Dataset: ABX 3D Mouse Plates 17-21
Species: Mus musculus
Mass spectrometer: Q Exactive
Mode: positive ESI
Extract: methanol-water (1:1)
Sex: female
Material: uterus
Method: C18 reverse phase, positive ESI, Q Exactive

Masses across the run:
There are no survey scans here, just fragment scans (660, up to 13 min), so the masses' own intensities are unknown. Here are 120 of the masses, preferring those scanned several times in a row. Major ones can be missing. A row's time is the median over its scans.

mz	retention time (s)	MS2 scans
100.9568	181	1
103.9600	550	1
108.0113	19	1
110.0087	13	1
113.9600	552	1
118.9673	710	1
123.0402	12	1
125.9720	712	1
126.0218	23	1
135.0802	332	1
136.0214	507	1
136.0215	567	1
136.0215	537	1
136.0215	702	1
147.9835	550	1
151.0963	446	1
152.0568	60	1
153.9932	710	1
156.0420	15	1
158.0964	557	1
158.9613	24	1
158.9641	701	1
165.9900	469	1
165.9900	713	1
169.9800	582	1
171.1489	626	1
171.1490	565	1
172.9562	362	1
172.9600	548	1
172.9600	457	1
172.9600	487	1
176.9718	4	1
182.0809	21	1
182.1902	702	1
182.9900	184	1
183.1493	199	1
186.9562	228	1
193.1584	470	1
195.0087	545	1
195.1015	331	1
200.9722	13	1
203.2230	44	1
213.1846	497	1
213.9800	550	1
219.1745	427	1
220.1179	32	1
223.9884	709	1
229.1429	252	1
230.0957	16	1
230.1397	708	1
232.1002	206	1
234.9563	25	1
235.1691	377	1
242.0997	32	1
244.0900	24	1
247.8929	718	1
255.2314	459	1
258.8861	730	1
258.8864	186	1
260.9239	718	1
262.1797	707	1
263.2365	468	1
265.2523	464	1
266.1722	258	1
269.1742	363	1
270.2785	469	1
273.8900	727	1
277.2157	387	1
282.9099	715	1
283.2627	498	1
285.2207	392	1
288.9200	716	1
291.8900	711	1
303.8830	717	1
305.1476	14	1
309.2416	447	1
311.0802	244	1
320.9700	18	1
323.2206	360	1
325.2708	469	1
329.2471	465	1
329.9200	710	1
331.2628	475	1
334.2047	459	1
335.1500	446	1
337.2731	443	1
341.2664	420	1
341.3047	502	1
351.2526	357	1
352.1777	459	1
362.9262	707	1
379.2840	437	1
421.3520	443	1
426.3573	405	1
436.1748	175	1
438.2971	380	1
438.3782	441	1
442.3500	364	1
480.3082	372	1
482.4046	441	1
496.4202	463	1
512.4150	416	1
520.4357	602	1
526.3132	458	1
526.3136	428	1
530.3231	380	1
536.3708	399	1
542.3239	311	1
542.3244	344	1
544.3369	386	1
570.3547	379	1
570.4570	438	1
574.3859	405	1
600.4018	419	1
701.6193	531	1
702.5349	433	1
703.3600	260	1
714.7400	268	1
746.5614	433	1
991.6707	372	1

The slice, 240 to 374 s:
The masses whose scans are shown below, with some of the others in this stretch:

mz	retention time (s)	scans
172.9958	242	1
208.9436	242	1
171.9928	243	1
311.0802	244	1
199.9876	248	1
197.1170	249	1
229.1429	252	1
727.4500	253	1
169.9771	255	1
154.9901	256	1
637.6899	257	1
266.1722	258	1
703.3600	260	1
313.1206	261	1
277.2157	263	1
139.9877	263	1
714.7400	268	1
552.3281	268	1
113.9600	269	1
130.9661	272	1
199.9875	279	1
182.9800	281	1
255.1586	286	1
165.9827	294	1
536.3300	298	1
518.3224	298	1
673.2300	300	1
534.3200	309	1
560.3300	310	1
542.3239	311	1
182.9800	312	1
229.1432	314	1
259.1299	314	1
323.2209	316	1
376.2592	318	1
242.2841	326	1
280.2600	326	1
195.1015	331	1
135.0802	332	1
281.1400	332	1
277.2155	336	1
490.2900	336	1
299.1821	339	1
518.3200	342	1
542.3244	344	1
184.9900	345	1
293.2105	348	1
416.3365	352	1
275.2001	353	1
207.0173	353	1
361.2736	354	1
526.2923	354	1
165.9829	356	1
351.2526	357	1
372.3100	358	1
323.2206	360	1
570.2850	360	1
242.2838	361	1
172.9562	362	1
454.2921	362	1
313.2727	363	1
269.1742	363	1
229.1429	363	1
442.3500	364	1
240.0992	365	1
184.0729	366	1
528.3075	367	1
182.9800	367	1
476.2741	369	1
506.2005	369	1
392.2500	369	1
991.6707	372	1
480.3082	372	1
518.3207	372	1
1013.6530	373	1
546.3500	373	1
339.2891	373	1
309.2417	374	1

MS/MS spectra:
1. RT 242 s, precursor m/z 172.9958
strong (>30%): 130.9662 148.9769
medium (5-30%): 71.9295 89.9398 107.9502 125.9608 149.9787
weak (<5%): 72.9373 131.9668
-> Reads as inorganic or metal-containing ion.

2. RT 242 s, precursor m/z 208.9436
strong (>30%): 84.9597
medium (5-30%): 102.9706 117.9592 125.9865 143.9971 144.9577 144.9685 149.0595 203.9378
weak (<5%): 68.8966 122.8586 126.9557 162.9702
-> Reads as inorganic or metal-containing ion.

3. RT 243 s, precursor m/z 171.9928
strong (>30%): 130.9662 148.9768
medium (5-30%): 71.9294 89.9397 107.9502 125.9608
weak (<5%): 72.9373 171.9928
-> Reads as inorganic or metal-containing ion.

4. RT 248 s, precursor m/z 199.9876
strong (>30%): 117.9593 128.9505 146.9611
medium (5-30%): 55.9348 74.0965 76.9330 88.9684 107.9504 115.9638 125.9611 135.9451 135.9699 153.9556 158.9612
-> Reads as inorganic or metal-containing ion.

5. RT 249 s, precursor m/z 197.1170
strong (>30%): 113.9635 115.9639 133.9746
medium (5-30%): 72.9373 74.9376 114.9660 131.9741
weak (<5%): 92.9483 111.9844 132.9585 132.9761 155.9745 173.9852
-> Reads as inorganic or metal-containing ion.

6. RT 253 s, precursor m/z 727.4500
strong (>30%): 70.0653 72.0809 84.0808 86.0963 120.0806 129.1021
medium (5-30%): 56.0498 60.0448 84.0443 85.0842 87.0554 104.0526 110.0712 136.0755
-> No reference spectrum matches. Formula: undetermined. Fragments with one fitting formula: 136.0755 C8H10NO+, 129.1021 C6H13N2O+, 120.0806 C8H10N+, 110.0712 C5H8N3+, 87.0554 C3H7N2O+, 86.0963 C5H12N+, 84.0808 C5H10N+, 84.0443 C4H6NO+, 72.0809 C4H10N+, 70.0653 C4H8N+, 60.0448 C2H6NO+, 56.0498 C3H6N+.

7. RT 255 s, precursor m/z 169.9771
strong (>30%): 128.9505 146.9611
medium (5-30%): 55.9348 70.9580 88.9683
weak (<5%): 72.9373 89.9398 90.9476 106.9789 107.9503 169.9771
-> Reads as inorganic or metal-containing ion.

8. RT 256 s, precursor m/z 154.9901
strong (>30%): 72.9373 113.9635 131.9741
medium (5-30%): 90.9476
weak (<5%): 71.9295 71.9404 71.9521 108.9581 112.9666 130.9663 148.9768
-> Reads as inorganic or metal-containing ion.

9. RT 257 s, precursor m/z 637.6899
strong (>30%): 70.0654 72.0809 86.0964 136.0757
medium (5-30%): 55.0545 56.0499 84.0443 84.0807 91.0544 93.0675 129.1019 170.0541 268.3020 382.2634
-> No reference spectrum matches. Formula: undetermined. Fragments with one fitting formula: 136.0757 C8H10NO+, 129.1019 C6H13N2O+, 91.0544 C7H7+, 86.0964 C5H12N+, 84.0807 C5H10N+, 84.0443 C4H6NO+, 72.0809 C4H10N+, 70.0654 C4H8N+, 56.0499 C3H6N+, 55.0545 C4H7+.

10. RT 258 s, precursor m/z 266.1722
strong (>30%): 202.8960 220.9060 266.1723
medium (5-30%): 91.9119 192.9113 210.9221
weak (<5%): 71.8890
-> Reads as inorganic or metal-containing ion.

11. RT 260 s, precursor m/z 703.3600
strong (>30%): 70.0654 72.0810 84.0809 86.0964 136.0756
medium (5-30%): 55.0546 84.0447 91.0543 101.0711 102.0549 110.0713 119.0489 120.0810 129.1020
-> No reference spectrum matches. Formula: undetermined. Fragments with one fitting formula: 136.0756 C8H10NO+, 129.1020 C6H13N2O+, 120.0810 C8H10N+, 110.0713 C5H8N3+, 102.0549 C4H8NO2+, 101.0711 C4H9N2O+, 91.0543 C7H7+, 86.0964 C5H12N+, 84.0809 C5H10N+, 84.0447 C4H6NO+, 72.0810 C4H10N+, 70.0654 C4H8N+, 55.0546 C4H7+.

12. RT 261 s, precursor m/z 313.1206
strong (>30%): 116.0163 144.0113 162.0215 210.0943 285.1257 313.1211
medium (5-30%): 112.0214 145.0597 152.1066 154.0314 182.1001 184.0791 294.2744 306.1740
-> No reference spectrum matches. Formula candidates: C14H21N2O4S+, score 0.38. Precursor loses CO to 285.1257. Fragments with one fitting formula: 152.1066 C9H14NO+.

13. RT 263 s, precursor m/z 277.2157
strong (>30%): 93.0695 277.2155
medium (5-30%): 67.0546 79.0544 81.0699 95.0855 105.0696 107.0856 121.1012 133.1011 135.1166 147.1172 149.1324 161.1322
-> Likely the lipid FA 18:3;O (C18H30O3, [M+H-H2O]+).
Peak formulas, by exact mass:
  67.0546 C5H7+
  79.0544 C6H7+
  81.0699 C6H9+
  93.0695 C7H9+
  95.0855 C7H11+
  105.0696 C8H9+
  107.0856 C8H11+
  121.1012 C9H13+
  133.1011 C10H13+
  135.1166 C10H15+
  147.1172 C11H15+
  149.1324 C11H17+
  161.1322 C12H17+
  277.2155 C18H29O2+ precursor

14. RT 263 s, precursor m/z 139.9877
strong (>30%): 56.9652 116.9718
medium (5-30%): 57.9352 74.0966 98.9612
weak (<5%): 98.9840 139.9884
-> Reads as inorganic or metal-containing ion.

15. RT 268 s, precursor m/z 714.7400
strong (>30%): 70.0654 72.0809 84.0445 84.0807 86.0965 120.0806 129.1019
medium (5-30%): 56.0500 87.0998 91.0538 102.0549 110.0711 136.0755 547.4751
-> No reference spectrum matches. Formula: undetermined. Fragments with one fitting formula: 136.0755 C8H10NO+, 129.1019 C6H13N2O+, 120.0806 C8H10N+, 110.0711 C5H8N3+, 102.0549 C4H8NO2+, 91.0538 C7H7+, 86.0965 C5H12N+, 84.0807 C5H10N+, 84.0445 C4H6NO+, 72.0809 C4H10N+, 70.0654 C4H8N+, 56.0500 C3H6N+.

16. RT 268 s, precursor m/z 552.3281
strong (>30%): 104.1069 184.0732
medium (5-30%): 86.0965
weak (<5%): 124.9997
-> Tentatively the lipid LPC 18:2;O2 (C26H50NO9P, [M+H]+).
Peak formulas, by exact mass:
  86.0965 C5H12N+
  104.1069 C5H14NO+
  184.0732 C5H15NO4P+

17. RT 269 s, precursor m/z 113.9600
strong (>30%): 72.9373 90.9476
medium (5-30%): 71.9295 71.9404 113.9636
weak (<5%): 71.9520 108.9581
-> Reads as inorganic or metal-containing ion.

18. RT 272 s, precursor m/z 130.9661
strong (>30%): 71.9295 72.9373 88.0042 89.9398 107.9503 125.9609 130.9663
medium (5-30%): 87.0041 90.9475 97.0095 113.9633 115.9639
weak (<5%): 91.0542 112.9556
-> Reads as inorganic or metal-containing ion.

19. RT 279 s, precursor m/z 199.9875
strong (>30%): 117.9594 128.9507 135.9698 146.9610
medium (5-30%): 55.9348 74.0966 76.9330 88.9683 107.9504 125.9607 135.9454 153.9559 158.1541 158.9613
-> Reads as inorganic or metal-containing ion.

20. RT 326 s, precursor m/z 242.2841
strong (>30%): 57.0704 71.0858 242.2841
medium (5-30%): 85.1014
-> Composition C16H36N+; not identified further. Likely class: Organonitrogen compounds.
Peak formulas, by exact mass:
  57.0704 C4H9+
  71.0858 C5H11+
  85.1014 C6H13+
  242.2841 C16H36N+ precursor

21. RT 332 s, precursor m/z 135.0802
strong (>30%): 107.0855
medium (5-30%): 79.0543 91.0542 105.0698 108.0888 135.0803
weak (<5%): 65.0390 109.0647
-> Composition C9H11O+; not identified further. Likely class: Benzene and substituted derivatives.
Peak formulas, by exact mass:
  79.0543 C6H7+ (loss of C3H4O)
  91.0542 C7H7+ (loss of C2H4O)
  105.0698 C8H9+ (loss of CH2O)
  107.0855 C8H11+ (loss of CO)
  135.0803 C9H11O+ precursor

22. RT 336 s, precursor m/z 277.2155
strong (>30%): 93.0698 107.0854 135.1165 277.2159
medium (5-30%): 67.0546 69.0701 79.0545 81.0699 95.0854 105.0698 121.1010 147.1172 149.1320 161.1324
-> Composition C18H29O2+; not identified further.
Peak formulas, by exact mass:
  67.0546 C5H7+
  69.0701 C5H9+
  79.0545 C6H7+
  81.0699 C6H9+
  93.0698 C7H9+
  95.0854 C7H11+
  105.0698 C8H9+
  107.0854 C8H11+
  121.1010 C9H13+
  135.1165 C10H15+
  147.1172 C11H15+
  149.1320 C11H17+
  161.1324 C12H17+
  277.2159 C18H29O2+ precursor

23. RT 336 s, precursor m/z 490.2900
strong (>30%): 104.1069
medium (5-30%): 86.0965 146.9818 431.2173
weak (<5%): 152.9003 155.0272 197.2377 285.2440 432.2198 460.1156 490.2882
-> [M+Na]+ of LPC 14:0, C22H46NO7P; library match, given at the level the spectrum supports.
Peak formulas, by exact mass:
  86.0965 C5H12N+
  104.1069 C5H14NO+
  146.9818 C2H5NaO4P+
  431.2173 C19H37NaO7P+ (loss of C3H9N)
  490.2882 C22H46NNaO7P+ precursor

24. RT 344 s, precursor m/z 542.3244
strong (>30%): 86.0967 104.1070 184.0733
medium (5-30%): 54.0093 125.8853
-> lysophosphatidylcholine; LPC 20:5; C28H48NO7P; [M+H]+. Double-bond position and branching are not determined.
Peak formulas, by exact mass:
  86.0967 C5H12N+
  104.1070 C5H14NO+
  184.0733 C5H15NO4P+

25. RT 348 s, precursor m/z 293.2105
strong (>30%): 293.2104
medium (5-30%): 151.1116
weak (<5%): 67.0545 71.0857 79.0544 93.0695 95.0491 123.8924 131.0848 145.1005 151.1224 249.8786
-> Composition C18H29O3+; not identified further.
Peak formulas, by exact mass:
  67.0545 C5H7+
  71.0857 C5H11+
  79.0544 C6H7+
  93.0695 C7H9+
  95.0491 C6H7O+
  131.0848 C10H11+
  145.1005 C11H13+
  151.1116 C10H15O+
  293.2104 C18H29O3+ precursor

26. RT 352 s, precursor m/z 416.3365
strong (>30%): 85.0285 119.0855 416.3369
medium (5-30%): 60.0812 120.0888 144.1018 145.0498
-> acylcarnitine; CAR 16:0;O; C23H45NO5; [M+H]+.
Peak formulas, by exact mass:
  60.0812 C3H10N+
  85.0285 C4H5O2+
  119.0855 C9H11+
  144.1018 C7H14NO2+
  145.0498 C6H9O4+
  416.3369 C23H46NO5+ precursor

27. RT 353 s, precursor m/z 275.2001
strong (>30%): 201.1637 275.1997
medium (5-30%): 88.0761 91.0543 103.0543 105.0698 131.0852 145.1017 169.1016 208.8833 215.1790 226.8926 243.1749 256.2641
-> Composition C18H27O2+; not identified further.
Peak formulas, by exact mass:
  91.0543 C7H7+
  103.0543 C8H7+
  105.0698 C8H9+
  131.0852 C10H11+
  145.1017 C11H13+
  201.1637 C15H21+ (loss of C3H6O2)
  215.1790 C16H23+ (loss of C2H4O2)
  243.1749 C17H23O+ (loss of CH4O)
  275.1997 C18H27O2+ precursor

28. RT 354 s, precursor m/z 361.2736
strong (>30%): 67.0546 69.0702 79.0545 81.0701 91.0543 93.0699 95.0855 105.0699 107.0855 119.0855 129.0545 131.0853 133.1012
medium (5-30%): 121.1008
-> Composition C23H37O3+; not identified further.
Peak formulas, by exact mass:
  67.0546 C5H7+
  69.0702 C5H9+
  79.0545 C6H7+
  81.0701 C6H9+
  91.0543 C7H7+
  93.0699 C7H9+
  95.0855 C7H11+
  105.0699 C8H9+
  107.0855 C8H11+
  119.0855 C9H11+
  121.1008 C9H13+
  129.0545 C6H9O3+
  131.0853 C10H11+
  133.1012 C10H13+

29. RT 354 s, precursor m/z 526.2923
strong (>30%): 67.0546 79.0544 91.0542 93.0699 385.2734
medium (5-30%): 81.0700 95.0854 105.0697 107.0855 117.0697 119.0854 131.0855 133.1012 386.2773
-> Level 3: LPE 22:6 | C27H44NO7P | [M+H]+. The chain is known only by its carbons and double bonds.
Peak formulas, by exact mass:
  67.0546 C5H7+
  79.0544 C6H7+
  81.0700 C6H9+
  91.0542 C7H7+
  93.0699 C7H9+
  95.0854 C7H11+
  105.0697 C8H9+
  107.0855 C8H11+
  117.0697 C9H9+
  119.0854 C9H11+
  131.0855 C10H11+
  133.1012 C10H13+
  385.2734 C25H37O3+

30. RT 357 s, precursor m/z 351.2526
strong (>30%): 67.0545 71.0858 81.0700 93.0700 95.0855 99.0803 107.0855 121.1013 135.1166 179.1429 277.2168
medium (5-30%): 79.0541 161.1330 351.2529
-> Composition C21H35O4+; not identified further.
Peak formulas, by exact mass:
  67.0545 C5H7+
  71.0858 C5H11+
  79.0541 C6H7+
  81.0700 C6H9+
  93.0700 C7H9+
  95.0855 C7H11+
  99.0803 C6H11O+
  107.0855 C8H11+
  121.1013 C9H13+
  135.1166 C10H15+
  161.1330 C12H17+
  179.1429 C12H19O+
  277.2168 C18H29O2+ (loss of C3H6O2)
  351.2529 C21H35O4+ precursor

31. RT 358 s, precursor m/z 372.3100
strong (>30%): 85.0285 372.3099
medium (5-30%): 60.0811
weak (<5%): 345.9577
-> Composition C21H42NO4+; not identified further. Likely class: Fatty Acyls.
Peak formulas, by exact mass:
  60.0811 C3H10N+
  85.0285 C4H5O2+
  372.3099 C21H42NO4+ precursor

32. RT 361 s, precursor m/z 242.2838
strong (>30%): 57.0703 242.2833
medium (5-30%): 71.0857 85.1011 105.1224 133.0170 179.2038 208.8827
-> Composition C16H36N+; not identified further. Likely class: Organonitrogen compounds.
Peak formulas, by exact mass:
  57.0703 C4H9+
  71.0857 C5H11+
  85.1011 C6H13+
  242.2833 C16H36N+ precursor

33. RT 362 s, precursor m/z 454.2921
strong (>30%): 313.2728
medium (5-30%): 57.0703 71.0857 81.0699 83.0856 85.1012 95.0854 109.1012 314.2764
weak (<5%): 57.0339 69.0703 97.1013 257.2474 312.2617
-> LPE 16:0, C21H44NO7P, [M+H]+; lysophosphatidylethanolamine by its class-specific fragments. Branching and the place of the chain on the backbone are not determined.
Peak formulas, by exact mass:
  57.0339 C3H5O+
  57.0703 C4H9+
  71.0857 C5H11+
  81.0699 C6H9+
  83.0856 C6H11+
  85.1012 C6H13+
  95.0854 C7H11+
  109.1012 C8H13+
  313.2728 C19H37O3+

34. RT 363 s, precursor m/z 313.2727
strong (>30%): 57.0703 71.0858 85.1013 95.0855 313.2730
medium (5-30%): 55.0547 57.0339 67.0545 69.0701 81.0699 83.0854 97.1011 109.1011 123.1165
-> Composition C19H37O3+; not identified further. Likely class: Glycerolipids. May be an in-source fragment.
Peak formulas, by exact mass:
  55.0547 C4H7+
  57.0339 C3H5O+
  57.0703 C4H9+
  67.0545 C5H7+
  69.0701 C5H9+
  71.0858 C5H11+
  81.0699 C6H9+
  83.0854 C6H11+
  85.1013 C6H13+
  95.0855 C7H11+
  97.1011 C7H13+
  109.1011 C8H13+
  123.1165 C9H15+
  313.2730 C19H37O3+ precursor

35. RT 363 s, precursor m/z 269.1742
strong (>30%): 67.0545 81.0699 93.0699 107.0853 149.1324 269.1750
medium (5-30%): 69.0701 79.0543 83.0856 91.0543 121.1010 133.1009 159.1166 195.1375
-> Composition C15H25O4+; not identified further.
Peak formulas, by exact mass:
  67.0545 C5H7+
  69.0701 C5H9+
  79.0543 C6H7+
  81.0699 C6H9+
  83.0856 C6H11+
  91.0543 C7H7+
  93.0699 C7H9+
  107.0853 C8H11+
  121.1010 C9H13+
  133.1009 C10H13+
  149.1324 C11H17+
  159.1166 C12H15+
  195.1375 C12H19O2+ (loss of C3H6O2)
  269.1750 C15H25O4+ precursor

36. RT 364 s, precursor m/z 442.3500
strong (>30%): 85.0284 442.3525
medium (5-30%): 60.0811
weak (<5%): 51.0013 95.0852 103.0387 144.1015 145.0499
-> CAR 18:1;O, C25H47NO5, [M+H]+; acylcarnitine by its class-specific fragments.
Peak formulas, by exact mass:
  60.0811 C3H10N+
  85.0284 C4H5O2+
  442.3525 C25H48NO5+ precursor

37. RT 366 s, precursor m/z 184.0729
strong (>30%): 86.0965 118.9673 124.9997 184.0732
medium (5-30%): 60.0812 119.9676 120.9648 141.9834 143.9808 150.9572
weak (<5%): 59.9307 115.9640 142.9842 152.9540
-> [M]+ of C5H15NO4P: Phosphocholine, C[N+](C)(C)CCOP(=O)([O-])O. Likely class: Organonitrogen compounds.
Candidates for C5H14NO4P [M]+, with the chance of each:
  0.95 Phosphocholine, C[N+](C)(C)CCOP(=O)([O-])O
  0.05 not listed
Peak formulas, by exact mass:
  60.0812 C3H10N+ protonated trimethylamine
  86.0965 C5H12N+ (loss of H3PO4)
  124.9997 C2H6O4P+ (loss of C3H9N)
  184.0732 C5H15NO4P+ precursor

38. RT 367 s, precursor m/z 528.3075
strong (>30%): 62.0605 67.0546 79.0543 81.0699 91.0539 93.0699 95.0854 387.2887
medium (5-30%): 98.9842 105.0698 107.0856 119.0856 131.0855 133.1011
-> Level 3: LPE 22:5 | C27H46NO7P | [M+H]+. The chain is known only by its carbons and double bonds.
Peak formulas, by exact mass:
  62.0605 C2H8NO+
  67.0546 C5H7+
  79.0543 C6H7+
  81.0699 C6H9+
  91.0539 C7H7+
  93.0699 C7H9+
  95.0854 C7H11+
  98.9842 H4O4P+
  105.0698 C8H9+
  107.0856 C8H11+
  119.0856 C9H11+
  131.0855 C10H11+
  133.1011 C10H13+
  387.2887 C25H39O3+

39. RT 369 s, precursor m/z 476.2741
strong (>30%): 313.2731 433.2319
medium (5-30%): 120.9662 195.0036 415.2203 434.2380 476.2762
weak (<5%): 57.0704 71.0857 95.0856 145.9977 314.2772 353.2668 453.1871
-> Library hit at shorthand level: LPE 16:0 | C21H44NO7P | [M+Na]+. (lysophosphatidylethanolamine).
Peak formulas, by exact mass:
  145.9977 C2H6NNaO3P+
  195.0036 C3H9NaO6P+
  313.2731 C19H37O3+
  353.2668 C19H38NaO4+
  415.2203 C19H37NaO6P+ (loss of C2H7NO)
  433.2319 C19H39NaO7P+ (loss of C2H5N)
  476.2762 C21H44NNaO7P+ precursor

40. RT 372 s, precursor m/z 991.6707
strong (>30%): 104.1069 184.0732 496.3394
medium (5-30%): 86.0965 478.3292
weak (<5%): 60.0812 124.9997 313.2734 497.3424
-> Composition C48H101N2O14P2+; not identified further. Likely class: Glycerophospholipids.
Peak formulas, by exact mass:
  60.0812 C3H10N+
  86.0965 C5H12N+
  104.1069 C5H14NO+
  124.9997 C2H6O4P+
  184.0732 C5H15NO4P+
  496.3394 C24H51NO7P+

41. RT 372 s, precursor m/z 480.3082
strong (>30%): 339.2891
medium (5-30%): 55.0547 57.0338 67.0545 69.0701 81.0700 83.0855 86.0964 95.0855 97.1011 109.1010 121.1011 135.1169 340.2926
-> Lipid: LPE 18:1 (C23H46NO7P, [M+H]+).
Peak formulas, by exact mass:
  55.0547 C4H7+
  57.0338 C3H5O+
  67.0545 C5H7+
  69.0701 C5H9+
  81.0700 C6H9+
  83.0855 C6H11+
  95.0855 C7H11+
  97.1011 C7H13+
  109.1010 C8H13+
  121.1011 C9H13+
  135.1169 C10H15+
  339.2891 C21H39O3+

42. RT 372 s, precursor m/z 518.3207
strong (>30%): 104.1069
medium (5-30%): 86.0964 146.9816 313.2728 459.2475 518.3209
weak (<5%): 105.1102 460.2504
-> LPC 16:0, C24H50NO7P, [M+Na]+ (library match). Belongs to lysophosphatidylcholine.
Peak formulas, by exact mass:
  86.0964 C5H12N+
  104.1069 C5H14NO+
  146.9816 C2H5NaO4P+
  313.2728 C19H37O3+
  459.2475 C21H41NaO7P+ (loss of C3H9N)
  518.3209 C24H50NNaO7P+ precursor

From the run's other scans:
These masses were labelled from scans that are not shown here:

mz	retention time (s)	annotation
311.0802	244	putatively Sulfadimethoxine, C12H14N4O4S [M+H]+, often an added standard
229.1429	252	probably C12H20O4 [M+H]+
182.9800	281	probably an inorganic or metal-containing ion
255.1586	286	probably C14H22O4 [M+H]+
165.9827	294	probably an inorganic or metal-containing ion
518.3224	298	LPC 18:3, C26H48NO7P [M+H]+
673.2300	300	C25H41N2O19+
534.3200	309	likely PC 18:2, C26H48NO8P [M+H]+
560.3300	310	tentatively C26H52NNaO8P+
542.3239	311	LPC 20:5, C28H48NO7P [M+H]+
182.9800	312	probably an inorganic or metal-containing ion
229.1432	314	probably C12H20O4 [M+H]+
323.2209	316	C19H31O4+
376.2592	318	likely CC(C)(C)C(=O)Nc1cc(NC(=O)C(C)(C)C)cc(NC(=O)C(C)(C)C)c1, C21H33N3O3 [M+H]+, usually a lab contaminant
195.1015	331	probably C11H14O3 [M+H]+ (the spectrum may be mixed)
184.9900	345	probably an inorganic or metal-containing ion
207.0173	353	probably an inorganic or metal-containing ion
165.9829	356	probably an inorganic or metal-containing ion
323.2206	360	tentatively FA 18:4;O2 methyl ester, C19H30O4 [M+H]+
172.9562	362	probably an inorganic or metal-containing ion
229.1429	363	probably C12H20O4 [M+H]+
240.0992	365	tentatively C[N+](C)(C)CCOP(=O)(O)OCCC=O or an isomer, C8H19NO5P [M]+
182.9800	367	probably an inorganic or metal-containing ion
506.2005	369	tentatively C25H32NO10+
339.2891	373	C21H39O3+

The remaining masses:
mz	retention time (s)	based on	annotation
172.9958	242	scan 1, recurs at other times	probably an inorganic or metal-containing ion (perhaps background, or a peak's tail)
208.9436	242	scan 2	probably an inorganic or metal-containing ion
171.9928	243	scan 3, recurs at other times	probably an inorganic or metal-containing ion (perhaps background, or a peak's tail)
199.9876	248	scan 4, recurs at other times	probably an inorganic or metal-containing ion (perhaps background, or a peak's tail)
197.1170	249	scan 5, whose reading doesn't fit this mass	unlabelled
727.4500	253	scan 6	unlabelled
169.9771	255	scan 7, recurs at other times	probably an inorganic or metal-containing ion (perhaps background, or a peak's tail)
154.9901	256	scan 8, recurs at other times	probably an inorganic or metal-containing ion (perhaps background, or a peak's tail)
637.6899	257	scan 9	unlabelled
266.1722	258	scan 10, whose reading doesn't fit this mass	unlabelled
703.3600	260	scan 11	unlabelled
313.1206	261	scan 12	unlabelled
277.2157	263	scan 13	likely FA 18:3;O, C18H30O3 [M+H-H2O]+
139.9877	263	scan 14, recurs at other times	probably an inorganic or metal-containing ion (perhaps background, or a peak's tail)
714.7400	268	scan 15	unlabelled
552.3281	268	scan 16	tentatively LPC 18:2;O2, C26H50NO9P [M+H]+
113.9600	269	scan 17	probably an inorganic or metal-containing ion
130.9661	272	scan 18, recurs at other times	probably an inorganic or metal-containing ion (perhaps background, or a peak's tail)
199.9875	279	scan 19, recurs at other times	probably an inorganic or metal-containing ion (perhaps background, or a peak's tail)
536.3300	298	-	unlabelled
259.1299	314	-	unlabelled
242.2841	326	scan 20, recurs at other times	C16H36N+ (perhaps background, or a peak's tail)
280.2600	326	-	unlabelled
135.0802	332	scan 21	C9H11O+
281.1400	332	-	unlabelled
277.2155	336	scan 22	C18H29O2+
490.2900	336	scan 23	putatively LPC 14:0, C22H46NO7P [M+Na]+
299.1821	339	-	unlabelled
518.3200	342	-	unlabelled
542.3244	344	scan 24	LPC 20:5, C28H48NO7P [M+H]+
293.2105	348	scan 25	C18H29O3+
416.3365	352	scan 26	CAR 16:0;O, C23H45NO5 [M+H]+
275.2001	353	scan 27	C18H27O2+
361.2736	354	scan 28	C23H37O3+
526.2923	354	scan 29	LPE 22:6, C27H44NO7P [M+H]+
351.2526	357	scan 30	C21H35O4+
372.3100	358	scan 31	C21H42NO4+
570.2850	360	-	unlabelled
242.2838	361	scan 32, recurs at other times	C16H36N+ (perhaps background, or a peak's tail)
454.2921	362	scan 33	LPE 16:0, C21H44NO7P [M+H]+
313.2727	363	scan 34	C19H37O3+
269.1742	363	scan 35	C15H25O4+
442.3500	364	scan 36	CAR 18:1;O, C25H47NO5 [M+H]+
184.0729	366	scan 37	Phosphocholine, C5H15NO4P [M]+
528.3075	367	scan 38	LPE 22:5, C27H46NO7P [M+H]+
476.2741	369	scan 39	putatively LPE 16:0, C21H44NO7P [M+Na]+
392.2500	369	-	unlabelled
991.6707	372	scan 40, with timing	probably [2M+H]+ of the molecule that gives 518.3207 (putatively LPC 16:0)
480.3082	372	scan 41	LPE 18:1, C23H46NO7P [M+H]+
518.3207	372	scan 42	putatively LPC 16:0, C24H50NO7P [M+Na]+
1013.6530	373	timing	probably [2M+Na]+ of the molecule that gives 518.3207 (putatively LPC 16:0)
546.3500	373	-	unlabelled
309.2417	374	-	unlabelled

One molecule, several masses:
- At 372 s, 3 masses probably come from one molecule, putatively LPC 16:0 (C24H50NO7P): 518.3207 [M+Na]+, 991.6707 [2M+H]+ and 1013.6530 [2M+Na]+.